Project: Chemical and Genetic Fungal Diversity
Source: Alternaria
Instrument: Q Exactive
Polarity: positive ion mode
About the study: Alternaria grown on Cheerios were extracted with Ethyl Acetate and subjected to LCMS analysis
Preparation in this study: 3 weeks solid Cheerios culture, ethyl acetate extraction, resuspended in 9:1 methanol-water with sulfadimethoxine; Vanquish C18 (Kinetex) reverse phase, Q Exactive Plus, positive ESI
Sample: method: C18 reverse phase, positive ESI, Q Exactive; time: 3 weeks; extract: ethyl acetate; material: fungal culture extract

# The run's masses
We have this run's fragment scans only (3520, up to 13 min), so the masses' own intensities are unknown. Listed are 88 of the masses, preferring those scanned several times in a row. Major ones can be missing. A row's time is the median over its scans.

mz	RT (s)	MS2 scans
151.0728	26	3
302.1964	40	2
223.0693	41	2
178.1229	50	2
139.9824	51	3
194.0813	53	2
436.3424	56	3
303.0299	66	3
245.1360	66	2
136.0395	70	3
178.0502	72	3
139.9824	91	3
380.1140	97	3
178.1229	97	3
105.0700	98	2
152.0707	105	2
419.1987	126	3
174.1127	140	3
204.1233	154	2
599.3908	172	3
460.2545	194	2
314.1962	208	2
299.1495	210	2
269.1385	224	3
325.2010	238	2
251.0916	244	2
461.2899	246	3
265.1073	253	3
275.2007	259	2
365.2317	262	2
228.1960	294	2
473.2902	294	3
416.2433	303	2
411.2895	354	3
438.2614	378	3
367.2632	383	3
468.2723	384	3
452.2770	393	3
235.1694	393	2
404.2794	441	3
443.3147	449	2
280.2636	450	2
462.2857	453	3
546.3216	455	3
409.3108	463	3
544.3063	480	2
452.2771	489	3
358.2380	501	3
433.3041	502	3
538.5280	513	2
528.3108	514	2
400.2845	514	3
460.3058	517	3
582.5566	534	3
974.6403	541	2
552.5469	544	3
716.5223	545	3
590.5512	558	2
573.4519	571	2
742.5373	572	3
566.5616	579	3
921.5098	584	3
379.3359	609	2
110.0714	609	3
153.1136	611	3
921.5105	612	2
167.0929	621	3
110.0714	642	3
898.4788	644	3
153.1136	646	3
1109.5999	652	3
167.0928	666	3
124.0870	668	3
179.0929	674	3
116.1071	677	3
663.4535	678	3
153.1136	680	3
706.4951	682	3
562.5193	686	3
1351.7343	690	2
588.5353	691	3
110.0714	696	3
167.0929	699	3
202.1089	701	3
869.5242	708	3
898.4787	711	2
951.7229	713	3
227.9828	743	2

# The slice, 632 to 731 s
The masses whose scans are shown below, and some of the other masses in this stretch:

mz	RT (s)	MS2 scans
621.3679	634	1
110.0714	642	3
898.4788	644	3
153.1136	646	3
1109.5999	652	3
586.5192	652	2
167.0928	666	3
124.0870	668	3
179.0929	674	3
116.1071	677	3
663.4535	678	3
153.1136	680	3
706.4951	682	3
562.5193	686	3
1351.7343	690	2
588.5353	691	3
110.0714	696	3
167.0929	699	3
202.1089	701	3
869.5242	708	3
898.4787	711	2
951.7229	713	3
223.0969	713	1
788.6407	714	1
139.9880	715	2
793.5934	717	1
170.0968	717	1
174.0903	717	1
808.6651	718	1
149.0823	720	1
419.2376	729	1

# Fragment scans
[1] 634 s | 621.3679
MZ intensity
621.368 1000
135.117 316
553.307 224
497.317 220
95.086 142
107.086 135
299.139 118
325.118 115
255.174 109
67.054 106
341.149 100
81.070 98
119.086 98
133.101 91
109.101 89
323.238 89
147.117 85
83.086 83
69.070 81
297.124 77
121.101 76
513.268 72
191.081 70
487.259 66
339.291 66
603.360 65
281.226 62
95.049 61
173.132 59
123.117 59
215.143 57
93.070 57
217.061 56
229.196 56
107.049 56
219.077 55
Losses from the precursor: C5H8 to 553.307. Fragments with one fitting formula: 173.132 C13H17+, 147.117 C11H15+, 135.117 C10H15+, 133.101 C10H13+, 123.117 C9H15+, 119.086 C9H11+, 109.101 C8H13+, 107.086 C8H11+, 107.049 C7H7O+, 95.086 C7H11+, 95.049 C6H7O+, 93.070 C7H9+, 83.086 C6H11+, 81.070 C6H9+, 69.070 C5H9+, 67.054 C5H7+. Candidate ion formulas, none certain: C40H49N2O4+ 0.19. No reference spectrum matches.

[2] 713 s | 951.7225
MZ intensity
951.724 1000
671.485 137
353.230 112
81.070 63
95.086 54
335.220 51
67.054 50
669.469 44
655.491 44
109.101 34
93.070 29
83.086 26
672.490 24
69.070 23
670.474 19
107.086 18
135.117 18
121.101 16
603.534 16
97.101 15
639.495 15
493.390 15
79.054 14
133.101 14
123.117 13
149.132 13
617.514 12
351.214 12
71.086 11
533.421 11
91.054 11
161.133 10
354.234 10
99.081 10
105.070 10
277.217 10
Tentative composition C57H100NaO9+.
Peak formulas, by exact mass: 67.054: C5H7+; 69.070: C5H9+; 71.086: C5H11+; 79.054: C6H7+; 81.070: C6H9+; 83.086: C6H11+; 91.054: C7H7+; 93.070: C7H9+; 95.086: C7H11+; 97.101: C7H13+; 99.081: C6H11O+; 105.070: C8H9+; 107.086: C8H11+; 109.101: C8H13+; 123.117: C9H15+; 133.101: C10H13+; 135.117: C10H15+; 149.132: C11H17+; 161.133: C12H17+; 277.217: C18H29O2+; 335.220: C18H32NaO4+; 351.214: C18H32NaO5+; 353.230: C18H34NaO5+; 493.390: C30H53O5+; 533.421: C33H57O5+; 639.495: C39H68NaO5+; 655.491: C39H68NaO6+; 669.469: C39H66NaO7+; 671.485: C39H68NaO7+; 951.724: C57H100NaO9+ (precursor)

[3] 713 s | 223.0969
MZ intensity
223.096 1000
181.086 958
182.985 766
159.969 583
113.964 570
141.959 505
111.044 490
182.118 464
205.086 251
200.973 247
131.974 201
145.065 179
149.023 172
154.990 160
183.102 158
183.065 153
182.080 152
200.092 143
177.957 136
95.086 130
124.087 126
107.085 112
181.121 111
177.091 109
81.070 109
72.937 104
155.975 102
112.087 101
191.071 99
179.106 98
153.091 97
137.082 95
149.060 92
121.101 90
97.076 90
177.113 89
The ion is C12H15O4+. A better scan would help confirm this. Much of the strong signal is not assigned to this ion.

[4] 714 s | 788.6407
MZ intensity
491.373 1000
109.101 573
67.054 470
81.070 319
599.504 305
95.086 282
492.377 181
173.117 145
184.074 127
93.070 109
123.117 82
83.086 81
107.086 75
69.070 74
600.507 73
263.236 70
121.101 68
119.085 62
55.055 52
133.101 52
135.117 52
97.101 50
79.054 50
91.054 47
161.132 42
Ion C48H86NO7+, likely [M+NH4]+ of C48H82O7; structure open. Estimated probability 0.92. Likely class: Glycerolipids.
Peak formulas, by exact mass: 55.055: C4H7+; 67.054: C5H7+; 69.070: C5H9+; 79.054: C6H7+; 81.070: C6H9+; 83.086: C6H11+; 91.054: C7H7+; 93.070: C7H9+; 95.086: C7H11+; 97.101: C7H13+; 107.086: C8H11+; 109.101: C8H13+; 119.085: C9H11+; 123.117: C9H15+; 133.101: C10H13+; 135.117: C10H15+; 161.132: C12H17+; 173.117: C9H17O3+; 263.236: C18H31O+; 491.373: C30H51O5+; 599.504: C39H67O4+ loss of C9H19NO3

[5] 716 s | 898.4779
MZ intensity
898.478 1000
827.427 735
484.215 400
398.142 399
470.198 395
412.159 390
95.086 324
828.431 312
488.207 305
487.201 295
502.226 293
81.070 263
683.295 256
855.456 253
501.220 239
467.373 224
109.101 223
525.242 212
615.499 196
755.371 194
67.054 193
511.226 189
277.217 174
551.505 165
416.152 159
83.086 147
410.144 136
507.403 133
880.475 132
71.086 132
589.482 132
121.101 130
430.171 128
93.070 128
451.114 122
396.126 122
Fragments with one fitting formula: 109.101 C8H13+, 95.086 C7H11+, 93.070 C7H9+, 83.086 C6H11+, 81.070 C6H9+, 71.086 C5H11+, 67.054 C5H7+. Formula: undetermined. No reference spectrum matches.

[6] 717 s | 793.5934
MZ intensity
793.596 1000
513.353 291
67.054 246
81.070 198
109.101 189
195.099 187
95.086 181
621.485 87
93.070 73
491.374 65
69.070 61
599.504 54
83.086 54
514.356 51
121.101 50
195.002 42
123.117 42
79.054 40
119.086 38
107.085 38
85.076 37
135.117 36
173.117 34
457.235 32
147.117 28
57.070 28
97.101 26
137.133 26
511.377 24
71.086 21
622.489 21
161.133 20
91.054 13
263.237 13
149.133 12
Appears at about the same time as scan 4, and the two masses fit one molecule, C48H82O7, as [M+NH4]+ there and [M+Na]+ here. That would make the ion C48H82NaO7+.
Peak formulas, by exact mass: 57.070: C4H9+; 67.054: C5H7+; 69.070: C5H9+; 71.086: C5H11+; 79.054: C6H7+; 81.070: C6H9+; 83.086: C6H11+; 91.054: C7H7+; 93.070: C7H9+; 95.086: C7H11+; 97.101: C7H13+; 107.085: C8H11+; 109.101: C8H13+; 119.086: C9H11+; 123.117: C9H15+; 135.117: C10H15+; 137.133: C10H17+; 147.117: C11H15+; 149.133: C11H17+; 161.133: C12H17+; 173.117: C9H17O3+; 195.099: C9H16NaO3+; 263.237: C18H31O+; 491.374: C30H51O5+; 599.504: C39H67O4+ loss of C9H15NaO3; 621.485: C39H66NaO4+ loss of C9H16O3; 793.596: C48H82NaO7+ (precursor)

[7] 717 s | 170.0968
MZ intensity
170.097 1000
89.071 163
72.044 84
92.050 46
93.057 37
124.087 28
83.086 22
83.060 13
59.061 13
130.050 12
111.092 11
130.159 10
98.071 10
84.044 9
Tentative composition C12H12N+.

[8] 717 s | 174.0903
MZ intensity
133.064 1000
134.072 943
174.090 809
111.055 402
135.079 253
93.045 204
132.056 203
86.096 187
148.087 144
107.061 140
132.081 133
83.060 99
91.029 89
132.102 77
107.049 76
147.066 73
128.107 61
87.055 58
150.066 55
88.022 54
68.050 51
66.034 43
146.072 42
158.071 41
Losses from the precursor: C2H2O to 132.081. Fragments with one fitting formula: 147.066 C7H7N4+, 134.072 C7H8N3+, 132.081 C9H10N+, 132.056 C7H6N3+, 107.061 C6H7N2+, 86.096 C5H12N+, 68.050 C4H6N+. Possible markers: 86.096 (leucine or isoleucine immonium). Formula: undetermined. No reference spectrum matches.

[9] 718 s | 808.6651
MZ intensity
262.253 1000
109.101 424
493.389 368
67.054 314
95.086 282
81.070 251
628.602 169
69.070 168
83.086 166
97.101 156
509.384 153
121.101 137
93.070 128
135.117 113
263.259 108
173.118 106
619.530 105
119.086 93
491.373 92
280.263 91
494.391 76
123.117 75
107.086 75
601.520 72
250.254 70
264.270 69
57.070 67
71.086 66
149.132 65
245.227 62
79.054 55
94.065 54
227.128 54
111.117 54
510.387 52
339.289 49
Tentative composition C48H90NO8+. A better scan would help confirm this. Estimated probability 0.79.
Peak formulas, by exact mass: 57.070: C4H9+; 67.054: C5H7+; 69.070: C5H9+; 71.086: C5H11+; 79.054: C6H7+; 81.070: C6H9+; 83.086: C6H11+; 93.070: C7H9+; 95.086: C7H11+; 97.101: C7H13+; 107.086: C8H11+; 109.101: C8H13+; 111.117: C8H15+; 119.086: C9H11+; 123.117: C9H15+; 135.117: C10H15+; 149.132: C11H17+; 173.118: C9H17O3+; 227.128: C12H19O4+; 245.227: C18H29+; 250.254: C17H32N+; 262.253: C18H32N+; 264.270: C18H34N+; 280.263: C18H34NO+; 339.289: C21H39O3+; 491.373: C30H51O5+; 493.389: C30H53O5+; 509.384: C30H53O6+; 601.520: C39H69O4+; 619.530: C39H71O5+ loss of C9H19NO3; 628.602: C42H78NO2+ loss of C6H12O6

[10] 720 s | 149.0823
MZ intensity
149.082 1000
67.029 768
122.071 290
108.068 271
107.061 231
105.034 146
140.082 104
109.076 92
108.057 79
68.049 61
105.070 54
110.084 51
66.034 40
Ion C7H9N4+, likely [M+H]+ of C7H8N4; structure open. Estimated probability 0.80.
Peak formulas, by exact mass: 66.034: C4H4N+ loss of C3H5N3; 67.029: C3H3N2+ loss of C4H6N2; 68.049: C4H6N+ loss of C3H3N3; 107.061: C6H7N2+ loss of CH2N2; 108.057: C5H6N3+ loss of C2H3N; 108.068: C6H8N2+•; 109.076: C6H9N2+ loss of CN2; 122.071: C6H8N3+ loss of HCN; 149.082: C7H9N4+ (precursor)
Candidates for C7H8N4 [M+H]+, with the chance of each: (4,6-Dimethylpyrimidin-2-yl)cyanamide, Cc1cc(C)nc(NC#N)n1: 18%; (2,6-dimethylpyrimidin-4-yl)cyanamide, Cc1cc(NC#N)nc(C)n1: 10%; 5,7-dimethyl-[1,2,4]triazolo[1,5-a]pyrimidine, Cc1cc(C)n2ncnc2n1: 6%; other: 66%

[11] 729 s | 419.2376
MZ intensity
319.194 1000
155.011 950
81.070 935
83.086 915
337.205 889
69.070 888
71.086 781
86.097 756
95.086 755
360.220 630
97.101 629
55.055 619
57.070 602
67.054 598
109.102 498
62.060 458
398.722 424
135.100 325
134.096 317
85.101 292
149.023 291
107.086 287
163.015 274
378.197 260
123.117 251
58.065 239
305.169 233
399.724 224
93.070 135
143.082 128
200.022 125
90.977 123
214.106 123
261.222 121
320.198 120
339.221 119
Fragments with one fitting formula: 143.082 C6H11N2O2+, 134.096 C9H12N+, 123.117 C9H15+, 109.102 C8H13+, 107.086 C8H11+, 97.101 C7H13+, 95.086 C7H11+, 93.070 C7H9+, 86.097 C5H12N+, 85.101 C6H13+, 83.086 C6H11+, 81.070 C6H9+, 71.086 C5H11+, 69.070 C5H9+, 67.054 C5H7+, 62.060 C2H8NO+, 58.065 C3H8N+, 57.070 C4H9+, 55.055 C4H7+. Possible markers: 86.097 (leucine or isoleucine immonium). Formula: undetermined. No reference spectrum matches.

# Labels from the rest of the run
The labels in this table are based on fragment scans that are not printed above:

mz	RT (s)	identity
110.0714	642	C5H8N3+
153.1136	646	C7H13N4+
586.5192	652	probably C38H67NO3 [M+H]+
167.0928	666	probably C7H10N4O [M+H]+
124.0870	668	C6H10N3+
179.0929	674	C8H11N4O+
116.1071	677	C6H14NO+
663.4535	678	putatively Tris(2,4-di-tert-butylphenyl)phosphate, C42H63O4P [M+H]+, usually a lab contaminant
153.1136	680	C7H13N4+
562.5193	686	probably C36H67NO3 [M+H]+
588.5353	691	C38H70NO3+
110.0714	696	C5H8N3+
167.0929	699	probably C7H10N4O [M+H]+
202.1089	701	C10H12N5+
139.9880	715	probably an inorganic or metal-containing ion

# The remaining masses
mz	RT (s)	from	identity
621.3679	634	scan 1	not assigned
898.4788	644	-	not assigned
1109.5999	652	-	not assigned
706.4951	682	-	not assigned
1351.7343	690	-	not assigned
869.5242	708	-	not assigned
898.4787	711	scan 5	not assigned
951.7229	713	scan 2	tentatively C57H100NaO9+
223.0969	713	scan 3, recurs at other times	probably C12H15O4+ (the spectrum may be mixed) (perhaps background, or a peak's tail)
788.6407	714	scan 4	probably C48H82O7 [M+NH4]+
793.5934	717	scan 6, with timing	probably [M+Na]+ of the molecule that gives 788.6407 (C48H82O7)
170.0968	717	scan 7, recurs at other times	tentatively C12H12N+ (perhaps background, or a peak's tail)
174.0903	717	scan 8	not assigned
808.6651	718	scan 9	tentatively C48H90NO8+
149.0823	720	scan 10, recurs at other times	probably C7H8N4 [M+H]+ (perhaps background, or a peak's tail)
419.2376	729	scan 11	not assigned

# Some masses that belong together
- At 714 s, 2 masses probably come from one molecule, C48H82O7: 788.6407 [M+NH4]+ and 793.5934 [M+Na]+.